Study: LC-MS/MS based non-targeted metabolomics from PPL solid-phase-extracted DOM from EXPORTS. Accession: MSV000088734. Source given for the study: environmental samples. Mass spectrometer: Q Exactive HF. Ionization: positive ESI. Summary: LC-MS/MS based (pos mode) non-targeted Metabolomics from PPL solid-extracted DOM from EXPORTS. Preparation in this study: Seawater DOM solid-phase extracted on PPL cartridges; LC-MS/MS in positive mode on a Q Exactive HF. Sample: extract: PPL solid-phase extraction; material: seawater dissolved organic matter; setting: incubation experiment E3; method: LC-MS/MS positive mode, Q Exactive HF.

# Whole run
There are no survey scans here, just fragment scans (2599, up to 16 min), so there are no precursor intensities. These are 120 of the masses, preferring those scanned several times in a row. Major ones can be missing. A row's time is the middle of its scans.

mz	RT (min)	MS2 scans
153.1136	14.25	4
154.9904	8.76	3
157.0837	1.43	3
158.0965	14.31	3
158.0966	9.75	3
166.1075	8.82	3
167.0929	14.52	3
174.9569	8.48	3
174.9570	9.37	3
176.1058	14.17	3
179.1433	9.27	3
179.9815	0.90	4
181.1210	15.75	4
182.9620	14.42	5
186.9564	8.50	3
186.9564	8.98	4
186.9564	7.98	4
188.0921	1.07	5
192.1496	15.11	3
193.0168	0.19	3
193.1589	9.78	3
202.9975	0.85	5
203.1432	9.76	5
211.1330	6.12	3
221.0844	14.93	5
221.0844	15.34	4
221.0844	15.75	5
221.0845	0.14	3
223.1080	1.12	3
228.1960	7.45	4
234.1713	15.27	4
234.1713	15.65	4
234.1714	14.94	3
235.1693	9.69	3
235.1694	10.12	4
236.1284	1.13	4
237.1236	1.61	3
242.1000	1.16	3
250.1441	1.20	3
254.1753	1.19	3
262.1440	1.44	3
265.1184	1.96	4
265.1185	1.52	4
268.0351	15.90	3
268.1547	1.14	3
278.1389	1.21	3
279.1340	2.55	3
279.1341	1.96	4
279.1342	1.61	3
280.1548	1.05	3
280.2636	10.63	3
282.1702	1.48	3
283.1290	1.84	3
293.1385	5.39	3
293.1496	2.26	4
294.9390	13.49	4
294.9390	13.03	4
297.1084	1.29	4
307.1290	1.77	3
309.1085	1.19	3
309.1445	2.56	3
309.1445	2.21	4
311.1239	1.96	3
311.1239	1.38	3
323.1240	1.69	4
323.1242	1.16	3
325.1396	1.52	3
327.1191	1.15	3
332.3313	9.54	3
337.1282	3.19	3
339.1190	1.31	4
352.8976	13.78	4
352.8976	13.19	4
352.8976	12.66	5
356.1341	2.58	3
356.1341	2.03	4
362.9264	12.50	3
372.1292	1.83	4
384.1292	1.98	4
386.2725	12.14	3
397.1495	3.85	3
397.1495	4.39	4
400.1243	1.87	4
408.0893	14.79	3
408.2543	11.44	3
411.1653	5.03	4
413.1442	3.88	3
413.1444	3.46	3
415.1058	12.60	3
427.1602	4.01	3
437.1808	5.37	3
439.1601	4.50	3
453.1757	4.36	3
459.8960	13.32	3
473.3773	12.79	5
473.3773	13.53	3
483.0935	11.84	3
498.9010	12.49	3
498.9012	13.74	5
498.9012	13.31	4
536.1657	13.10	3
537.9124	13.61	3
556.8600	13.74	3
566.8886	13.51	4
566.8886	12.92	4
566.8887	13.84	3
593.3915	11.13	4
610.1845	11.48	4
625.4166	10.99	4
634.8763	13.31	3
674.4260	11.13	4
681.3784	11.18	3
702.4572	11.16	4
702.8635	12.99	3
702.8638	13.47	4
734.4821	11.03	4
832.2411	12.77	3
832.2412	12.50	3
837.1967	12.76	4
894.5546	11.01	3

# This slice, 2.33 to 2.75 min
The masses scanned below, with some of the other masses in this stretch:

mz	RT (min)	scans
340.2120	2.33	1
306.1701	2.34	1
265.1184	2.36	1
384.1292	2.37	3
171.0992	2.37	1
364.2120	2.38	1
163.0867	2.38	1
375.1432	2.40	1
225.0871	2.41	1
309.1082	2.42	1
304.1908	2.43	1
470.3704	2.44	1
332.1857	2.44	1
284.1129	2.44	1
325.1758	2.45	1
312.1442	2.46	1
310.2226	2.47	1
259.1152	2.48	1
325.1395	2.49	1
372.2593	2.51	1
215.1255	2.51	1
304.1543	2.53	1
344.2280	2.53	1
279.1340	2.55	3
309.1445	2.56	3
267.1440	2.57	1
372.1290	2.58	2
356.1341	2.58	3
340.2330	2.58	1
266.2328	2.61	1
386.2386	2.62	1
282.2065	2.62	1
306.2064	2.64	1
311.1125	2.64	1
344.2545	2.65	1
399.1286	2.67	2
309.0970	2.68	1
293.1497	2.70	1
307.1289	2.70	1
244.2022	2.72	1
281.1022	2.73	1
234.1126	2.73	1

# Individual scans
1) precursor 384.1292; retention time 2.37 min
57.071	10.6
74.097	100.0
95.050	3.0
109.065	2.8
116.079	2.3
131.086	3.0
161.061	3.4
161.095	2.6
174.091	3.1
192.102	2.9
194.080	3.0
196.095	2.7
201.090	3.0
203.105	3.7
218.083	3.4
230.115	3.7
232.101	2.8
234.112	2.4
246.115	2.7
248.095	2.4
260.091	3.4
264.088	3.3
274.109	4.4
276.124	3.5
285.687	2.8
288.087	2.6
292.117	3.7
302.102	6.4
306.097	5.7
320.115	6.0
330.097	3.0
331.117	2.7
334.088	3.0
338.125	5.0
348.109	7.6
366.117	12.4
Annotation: C17H22NO9+; most likely C17H21NO9 as [M+H]+. No structure assigned. A better scan would help confirm this.
Peak formulas, by exact mass:
57.071: C4H9+
74.097: C4H12N+
274.109: C15H16NO4+
306.097: C15H16NO6+ (C2H6O3 lost)
320.115: C16H18NO6+ (CH2O2 + H2O lost)
338.125: C16H20NO7+ (CH2O2 lost)
348.109: C17H18NO7+ (2 H2O lost)

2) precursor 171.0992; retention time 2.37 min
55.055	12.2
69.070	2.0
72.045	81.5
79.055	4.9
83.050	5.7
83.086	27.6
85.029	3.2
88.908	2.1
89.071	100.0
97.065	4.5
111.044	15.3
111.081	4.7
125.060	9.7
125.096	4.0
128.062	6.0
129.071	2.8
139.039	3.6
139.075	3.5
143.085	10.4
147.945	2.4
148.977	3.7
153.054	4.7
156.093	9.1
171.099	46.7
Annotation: Low-mass fragments fit 125.060 C7H9O2+, 111.044 C6H7O2+.

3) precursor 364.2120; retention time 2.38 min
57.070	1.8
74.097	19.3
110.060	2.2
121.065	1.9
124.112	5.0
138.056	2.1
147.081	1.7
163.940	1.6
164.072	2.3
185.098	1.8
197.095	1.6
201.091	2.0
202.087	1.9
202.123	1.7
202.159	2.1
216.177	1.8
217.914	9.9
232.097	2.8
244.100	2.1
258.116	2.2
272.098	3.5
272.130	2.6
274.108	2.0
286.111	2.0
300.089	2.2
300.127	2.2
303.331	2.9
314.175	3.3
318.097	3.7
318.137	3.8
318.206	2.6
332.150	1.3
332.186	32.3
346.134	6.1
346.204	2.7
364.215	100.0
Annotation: Tentative composition C20H30NO5+.
Peak formulas, by exact mass:
57.070: C4H9+
74.097: C4H12N+
110.060: C6H8NO+
121.065: C8H9O+
124.112: C8H14N+
138.056: C7H8NO2+
147.081: C10H11O+
164.072: C9H10NO2+
201.091: C13H13O2+
202.087: C12H12NO2+
202.123: C13H16NO+
202.159: C14H20N+
232.097: C13H14NO3+
332.186: C19H26NO4+ (CH4O lost)
364.215: precursor

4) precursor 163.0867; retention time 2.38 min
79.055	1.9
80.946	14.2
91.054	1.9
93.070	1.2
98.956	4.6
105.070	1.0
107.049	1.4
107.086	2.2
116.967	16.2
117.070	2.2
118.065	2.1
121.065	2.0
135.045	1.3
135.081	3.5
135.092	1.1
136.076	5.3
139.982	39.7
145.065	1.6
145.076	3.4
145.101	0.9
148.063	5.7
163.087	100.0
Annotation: Tentative composition C9H11N2O+.

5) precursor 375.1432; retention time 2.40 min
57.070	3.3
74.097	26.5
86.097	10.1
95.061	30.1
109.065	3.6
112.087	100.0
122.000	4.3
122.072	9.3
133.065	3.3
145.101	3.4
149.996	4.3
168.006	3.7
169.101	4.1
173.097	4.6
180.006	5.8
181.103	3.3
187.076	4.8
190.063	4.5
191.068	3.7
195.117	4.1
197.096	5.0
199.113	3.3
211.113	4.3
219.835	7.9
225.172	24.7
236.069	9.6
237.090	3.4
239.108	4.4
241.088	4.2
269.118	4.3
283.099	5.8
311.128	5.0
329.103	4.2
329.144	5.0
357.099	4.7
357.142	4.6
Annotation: Low-mass fragments fit 122.072 C6H8N3+, 112.087 C5H10N3+, 95.061 C5H7N2+, 86.097 C5H12N+, 74.097 C4H12N+.

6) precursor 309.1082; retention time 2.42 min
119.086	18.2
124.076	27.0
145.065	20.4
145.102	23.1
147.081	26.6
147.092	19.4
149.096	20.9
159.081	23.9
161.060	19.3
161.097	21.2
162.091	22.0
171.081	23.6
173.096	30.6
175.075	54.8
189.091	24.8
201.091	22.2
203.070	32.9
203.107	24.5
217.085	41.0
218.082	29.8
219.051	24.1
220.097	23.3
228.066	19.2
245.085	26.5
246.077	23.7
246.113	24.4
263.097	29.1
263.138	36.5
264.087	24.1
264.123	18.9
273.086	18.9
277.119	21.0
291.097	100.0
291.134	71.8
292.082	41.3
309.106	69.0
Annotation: C14H17N2O6+; most likely C14H16N2O6 as [M+H]+. No structure assigned. A better scan would help confirm this.
Peak formulas, by exact mass:
119.086: C9H11+
124.076: C7H10NO+
145.065: C10H9O+
145.102: C11H13+
147.081: C10H11O+
147.092: C9H11N2+
149.096: C10H13O+
159.081: C11H11O+
161.060: C10H9O2+
161.097: C11H13O+
162.091: C10H12NO+
171.081: C12H11O+
173.096: C12H13O+
175.075: C11H11O2+
189.091: C12H13O2+
201.091: C13H13O2+
203.070: C12H11O3+
203.107: C13H15O2+
218.082: C12H12NO3+ (C2H5NO3 lost)
220.097: C12H14NO3+ (C2H3NO3 lost)
228.066: C13H10NO3+
246.077: C13H12NO4+ (CH5NO2 lost)
264.087: C13H14NO5+ (CH3NO lost)
292.082: C14H14NO6+ (NH3 lost)
309.106: precursor

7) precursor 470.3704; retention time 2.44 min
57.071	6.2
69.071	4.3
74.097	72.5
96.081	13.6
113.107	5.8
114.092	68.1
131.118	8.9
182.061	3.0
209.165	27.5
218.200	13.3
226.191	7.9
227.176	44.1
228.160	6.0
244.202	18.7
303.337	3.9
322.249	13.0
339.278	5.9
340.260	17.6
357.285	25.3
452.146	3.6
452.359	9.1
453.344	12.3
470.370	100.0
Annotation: Tentative composition C24H48N5O4+.
Peak formulas, by exact mass:
57.071: C4H9+
69.071: C5H9+
74.097: C4H12N+
96.081: C6H10N+
113.107: C6H13N2+
114.092: C6H12NO+
131.118: C6H15N2O+
182.061: C12H8NO+
209.165: C12H21N2O+
227.176: C12H23N2O2+
228.160: C12H22NO3+
322.249: C18H32N3O2+
340.260: C18H34N3O3+
453.344: C24H45N4O4+ (NH3 lost)
470.370: precursor

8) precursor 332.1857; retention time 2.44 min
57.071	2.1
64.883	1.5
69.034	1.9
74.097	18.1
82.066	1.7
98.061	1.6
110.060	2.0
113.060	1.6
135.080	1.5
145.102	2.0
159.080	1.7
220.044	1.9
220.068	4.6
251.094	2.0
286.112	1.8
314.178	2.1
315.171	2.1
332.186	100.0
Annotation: Tentative composition C19H26NO4+.
Peak formulas, by exact mass:
57.071: C4H9+
69.034: C4H5O+
74.097: C4H12N+
82.066: C5H8N+
98.061: C5H8NO+
110.060: C6H8NO+
113.060: C6H9O2+
135.080: C9H11O+
145.102: C11H13+
159.080: C11H11O+
332.186: precursor

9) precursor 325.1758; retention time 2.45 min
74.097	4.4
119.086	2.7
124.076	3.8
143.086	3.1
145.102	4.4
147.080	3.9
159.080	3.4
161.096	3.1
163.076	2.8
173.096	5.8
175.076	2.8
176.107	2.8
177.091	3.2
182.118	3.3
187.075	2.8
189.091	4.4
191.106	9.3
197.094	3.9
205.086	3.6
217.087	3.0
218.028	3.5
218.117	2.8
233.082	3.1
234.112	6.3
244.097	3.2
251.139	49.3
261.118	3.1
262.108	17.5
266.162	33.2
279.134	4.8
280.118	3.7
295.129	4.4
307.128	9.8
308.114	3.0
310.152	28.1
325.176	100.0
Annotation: Probably not a sample metabolite as such: calcium adduct ion, CaC10H29N4O5+.

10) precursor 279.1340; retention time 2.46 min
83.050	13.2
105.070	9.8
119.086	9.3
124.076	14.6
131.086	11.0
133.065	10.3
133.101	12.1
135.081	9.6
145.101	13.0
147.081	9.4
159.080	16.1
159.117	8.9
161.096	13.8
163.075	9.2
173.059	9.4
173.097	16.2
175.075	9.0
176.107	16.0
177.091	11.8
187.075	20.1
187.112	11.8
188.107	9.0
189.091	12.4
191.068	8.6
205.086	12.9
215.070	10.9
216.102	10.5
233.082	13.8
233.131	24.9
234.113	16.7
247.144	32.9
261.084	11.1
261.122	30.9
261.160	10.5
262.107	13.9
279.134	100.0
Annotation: C14H19N2O4+; most likely C14H18N2O4 as [M+H]+. No structure assigned. A better scan would help confirm this.
Peak formulas, by exact mass:
83.050: C5H7O+
105.070: C8H9+
119.086: C9H11+
124.076: C7H10NO+
131.086: C10H11+
133.065: C9H9O+
133.101: C10H13+
135.081: C9H11O+
145.101: C11H13+
147.081: C10H11O+
159.080: C11H11O+
159.117: C12H15+
161.096: C11H13O+
173.059: C11H9O2+
173.097: C12H13O+
175.075: C11H11O2+
176.107: C11H14NO+
177.091: C11H13O2+
187.075: C12H11O2+ (C2H8N2O2 lost)
187.112: C13H15O+ (CH4N2O3 lost)
188.107: C12H14NO+ (C2H5NO3 lost)
189.091: C12H13O2+ (C2H6N2O2 lost)
205.086: C12H13O3+ (C2H6N2O lost)
215.070: C13H11O3+
216.102: C13H14NO2+ (CH5NO2 lost)
233.082: C13H13O4+ (CH6N2 lost)
234.113: C13H16NO3+ (CH3NO lost)
262.107: C14H16NO4+ (NH3 lost)
279.134: precursor
Structure candidates for C14H18N2O4 [M+H]+, most likely first:
10% C=CCC1(C(C)C#CC(C)O)C(=O)NC(=O)N(C)C1=O
90% something else

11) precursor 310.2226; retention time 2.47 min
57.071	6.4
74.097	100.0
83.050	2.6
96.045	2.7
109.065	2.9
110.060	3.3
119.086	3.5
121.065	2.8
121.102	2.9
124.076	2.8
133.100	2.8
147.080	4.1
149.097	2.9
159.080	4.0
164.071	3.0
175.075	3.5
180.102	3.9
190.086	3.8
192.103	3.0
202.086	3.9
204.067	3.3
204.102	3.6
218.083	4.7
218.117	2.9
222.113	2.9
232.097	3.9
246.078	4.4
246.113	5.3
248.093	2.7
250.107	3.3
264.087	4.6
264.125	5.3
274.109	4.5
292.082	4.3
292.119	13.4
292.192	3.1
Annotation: Tentative composition C14H32NO6+.
Peak formulas, by exact mass:
57.071: C4H9+
74.097: C4H12N+
147.080: C10H11O+

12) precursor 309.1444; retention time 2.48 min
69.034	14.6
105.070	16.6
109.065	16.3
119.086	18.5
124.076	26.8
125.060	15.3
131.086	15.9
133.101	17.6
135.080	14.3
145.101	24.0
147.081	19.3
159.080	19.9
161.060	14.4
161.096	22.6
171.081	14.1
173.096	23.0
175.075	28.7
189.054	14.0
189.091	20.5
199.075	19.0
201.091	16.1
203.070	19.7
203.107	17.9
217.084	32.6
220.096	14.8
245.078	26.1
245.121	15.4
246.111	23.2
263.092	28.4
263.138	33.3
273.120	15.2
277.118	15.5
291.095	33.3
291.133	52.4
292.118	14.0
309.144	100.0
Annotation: The ion is C15H21N2O5+. A better scan would help confirm this.
Peak formulas, by exact mass:
69.034: C4H5O+
105.070: C8H9+
109.065: C7H9O+
119.086: C9H11+
124.076: C7H10NO+
125.060: C7H9O2+
131.086: C10H11+
133.101: C10H13+
135.080: C9H11O+
145.101: C11H13+
147.081: C10H11O+
159.080: C11H11O+
161.060: C10H9O2+
161.096: C11H13O+
171.081: C12H11O+
173.096: C12H13O+
175.075: C11H11O2+
199.075: C13H11O2+
201.091: C13H13O2+
203.070: C12H11O3+
203.107: C13H15O2+
263.092: C14H15O5+ (CH6N2 lost)
292.118: C15H18NO5+ (NH3 lost)
309.144: precursor

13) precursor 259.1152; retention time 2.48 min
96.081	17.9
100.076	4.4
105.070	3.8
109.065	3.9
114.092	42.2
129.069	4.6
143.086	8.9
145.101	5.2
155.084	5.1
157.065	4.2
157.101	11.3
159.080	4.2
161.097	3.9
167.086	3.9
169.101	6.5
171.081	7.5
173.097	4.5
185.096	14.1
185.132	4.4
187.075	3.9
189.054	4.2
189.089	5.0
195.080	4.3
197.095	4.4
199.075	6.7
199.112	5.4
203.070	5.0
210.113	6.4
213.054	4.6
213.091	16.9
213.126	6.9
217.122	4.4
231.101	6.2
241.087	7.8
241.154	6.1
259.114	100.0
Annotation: Low-mass fragments fit 169.101 C13H13+, 157.101 C12H13+, 145.101 C11H13+, 143.086 C11H11+, 114.092 C6H12NO+, 109.065 C7H9O+, 105.070 C8H9+, 96.081 C6H10N+.

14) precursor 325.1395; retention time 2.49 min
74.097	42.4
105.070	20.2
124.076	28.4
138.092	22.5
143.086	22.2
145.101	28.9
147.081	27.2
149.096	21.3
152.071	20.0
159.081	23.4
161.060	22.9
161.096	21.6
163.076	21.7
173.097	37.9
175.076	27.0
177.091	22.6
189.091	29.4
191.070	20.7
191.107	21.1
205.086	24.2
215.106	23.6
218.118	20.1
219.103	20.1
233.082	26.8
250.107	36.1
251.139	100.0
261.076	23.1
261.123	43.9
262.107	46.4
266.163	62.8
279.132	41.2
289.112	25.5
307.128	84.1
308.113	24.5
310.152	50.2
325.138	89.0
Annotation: Tentative composition C15H21N2O6+.
Peak formulas, by exact mass:
74.097: C4H12N+
105.070: C8H9+
124.076: C7H10NO+
138.092: C8H12NO+
143.086: C11H11+
145.101: C11H13+
147.081: C10H11O+
149.096: C10H13O+
152.071: C8H10NO2+
159.081: C11H11O+
161.060: C10H9O2+
161.096: C11H13O+
163.076: C10H11O2+
173.097: C12H13O+
175.076: C11H11O2+
177.091: C11H13O2+
189.091: C12H13O2+
191.070: C11H11O3+
191.107: C12H15O2+
205.086: C12H13O3+
218.118: C13H16NO2+
219.103: C13H15O3+
233.082: C13H13O4+ (C2H8N2O2 lost)
261.076: C14H13O5+
308.113: C15H18NO6+ (NH3 lost)
325.138: precursor

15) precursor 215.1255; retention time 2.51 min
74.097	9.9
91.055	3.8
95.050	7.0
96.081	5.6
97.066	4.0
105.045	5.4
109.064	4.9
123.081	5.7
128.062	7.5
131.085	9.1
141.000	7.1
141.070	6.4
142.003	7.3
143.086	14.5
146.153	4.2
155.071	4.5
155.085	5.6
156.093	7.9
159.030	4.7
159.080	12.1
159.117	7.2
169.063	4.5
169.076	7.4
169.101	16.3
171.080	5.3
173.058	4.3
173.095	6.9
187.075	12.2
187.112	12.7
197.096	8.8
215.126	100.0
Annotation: The ion is C9H20NaO4+. Another ion of the same compound would help confirm this.

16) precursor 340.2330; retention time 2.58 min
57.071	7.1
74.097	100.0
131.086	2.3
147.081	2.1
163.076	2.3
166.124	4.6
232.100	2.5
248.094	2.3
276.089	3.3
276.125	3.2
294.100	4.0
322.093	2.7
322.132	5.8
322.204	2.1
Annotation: Low-mass fragments fit 74.097 C4H12N+. Candidate ion formulas, none certain: C15H34NO7+, score 0.44.

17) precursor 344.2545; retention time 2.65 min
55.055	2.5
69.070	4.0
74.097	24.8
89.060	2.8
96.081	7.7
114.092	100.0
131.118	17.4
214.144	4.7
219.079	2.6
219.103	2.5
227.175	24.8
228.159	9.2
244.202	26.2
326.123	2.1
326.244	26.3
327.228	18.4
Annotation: C17H34N3O4+; most likely C17H33N3O4 as [M+H]+. No structure assigned.
Peak formulas, by exact mass:
69.070: C5H9+
74.097: C4H12N+
96.081: C6H10N+
114.092: C6H12NO+
131.118: C6H15N2O+
214.144: C11H20NO3+
227.175: C12H23N2O2+
228.159: C12H22NO3+
244.202: C12H26N3O2+
327.228: C17H31N2O4+ (NH3 lost)

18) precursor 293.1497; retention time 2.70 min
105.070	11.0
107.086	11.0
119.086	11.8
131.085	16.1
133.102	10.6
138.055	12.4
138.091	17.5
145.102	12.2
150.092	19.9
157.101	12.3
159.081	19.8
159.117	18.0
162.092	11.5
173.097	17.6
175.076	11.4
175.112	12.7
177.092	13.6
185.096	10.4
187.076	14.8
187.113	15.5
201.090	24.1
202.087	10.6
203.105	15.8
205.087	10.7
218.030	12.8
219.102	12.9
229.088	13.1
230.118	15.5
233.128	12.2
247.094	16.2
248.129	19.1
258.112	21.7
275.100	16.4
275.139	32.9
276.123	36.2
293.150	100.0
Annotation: The ion is C15H21N2O4+.
Peak formulas, by exact mass:
105.070: C8H9+
107.086: C8H11+
119.086: C9H11+
131.085: C10H11+
133.102: C10H13+
138.055: C7H8NO2+
138.091: C8H12NO+
145.102: C11H13+
150.092: C9H12NO+
157.101: C12H13+
159.081: C11H11O+
159.117: C12H15+
162.092: C10H12NO+
173.097: C12H13O+
175.076: C11H11O2+
175.112: C12H15O+
177.092: C11H13O2+
185.096: C13H13O+
187.076: C12H11O2+
187.113: C13H15O+
202.087: C12H12NO2+ (C3H9NO2 lost)
205.087: C12H13O3+ (C3H8N2O lost)
219.102: C13H15O3+ (C2H6N2O lost)
229.088: C14H13O3+
230.118: C14H16NO2+ (CH5NO2 lost)
248.129: C14H18NO3+ (CH3NO lost)
258.112: C15H16NO3+ (H2O + NH3 lost)
275.139: C15H19N2O3+ (H2O lost)
276.123: C15H18NO4+ (NH3 lost)
293.150: precursor
Structure candidates for C15H20N2O4 [M+H]+, most likely first:
11% Bripiodionen, CC(C)C1OC(=C2C(=O)C(CC(N)=O)N=C2O)C=CC1C
11% Epiderstatin, CC1CC(C)C(O)=NC1=CC(=O)CC1CC(=O)N=C(O)C1
78% something else

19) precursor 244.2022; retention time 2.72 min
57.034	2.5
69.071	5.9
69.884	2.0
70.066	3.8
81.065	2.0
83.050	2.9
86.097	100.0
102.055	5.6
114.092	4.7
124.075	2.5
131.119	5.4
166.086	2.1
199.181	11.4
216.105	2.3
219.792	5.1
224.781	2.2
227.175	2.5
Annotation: C12H26N3O2+; most likely C12H25N3O2 as [M+H]+. No structure assigned.
Peak formulas, by exact mass:
69.071: C5H9+
86.097: C5H12N+
102.055: C4H8NO2+
114.092: C6H12NO+
131.119: C6H15N2O+
199.181: C11H23N2O+ (CH3NO lost)

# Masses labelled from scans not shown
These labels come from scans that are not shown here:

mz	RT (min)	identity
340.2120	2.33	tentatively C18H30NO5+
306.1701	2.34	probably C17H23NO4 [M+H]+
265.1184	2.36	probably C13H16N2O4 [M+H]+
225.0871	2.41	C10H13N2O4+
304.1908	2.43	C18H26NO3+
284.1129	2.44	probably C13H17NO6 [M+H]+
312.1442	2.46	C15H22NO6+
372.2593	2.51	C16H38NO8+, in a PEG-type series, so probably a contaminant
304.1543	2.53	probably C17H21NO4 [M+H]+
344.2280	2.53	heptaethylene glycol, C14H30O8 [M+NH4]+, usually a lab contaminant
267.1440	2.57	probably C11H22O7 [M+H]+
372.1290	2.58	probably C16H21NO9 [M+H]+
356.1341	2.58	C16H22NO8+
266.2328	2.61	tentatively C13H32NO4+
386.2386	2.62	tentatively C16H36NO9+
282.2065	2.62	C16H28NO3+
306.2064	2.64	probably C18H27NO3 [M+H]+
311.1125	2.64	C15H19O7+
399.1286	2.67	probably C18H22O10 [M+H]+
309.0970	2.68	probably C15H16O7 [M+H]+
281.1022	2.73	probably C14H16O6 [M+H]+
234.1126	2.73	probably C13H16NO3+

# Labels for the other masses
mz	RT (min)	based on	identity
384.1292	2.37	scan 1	probably C17H21NO9 [M+H]+
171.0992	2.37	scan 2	unlabelled
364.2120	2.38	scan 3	tentatively C20H30NO5+
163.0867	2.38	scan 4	tentatively C9H11N2O+
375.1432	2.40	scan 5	unlabelled
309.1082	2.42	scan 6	probably C14H16N2O6 [M+H]+
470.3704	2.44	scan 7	tentatively C24H48N5O4+
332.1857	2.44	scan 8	tentatively C19H26NO4+
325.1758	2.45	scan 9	probably a calcium adduct ion
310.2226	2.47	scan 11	tentatively C14H32NO6+
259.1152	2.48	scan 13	unlabelled
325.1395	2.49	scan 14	tentatively C15H21N2O6+
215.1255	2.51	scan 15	probably C9H20NaO4+
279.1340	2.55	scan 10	probably C14H18N2O4 [M+H]+
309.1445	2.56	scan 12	probably C15H21N2O5+
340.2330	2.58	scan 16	unlabelled
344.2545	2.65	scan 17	probably C17H33N3O4 [M+H]+
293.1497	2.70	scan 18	C15H21N2O4+
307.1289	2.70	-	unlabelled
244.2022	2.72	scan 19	probably C12H25N3O2 [M+H]+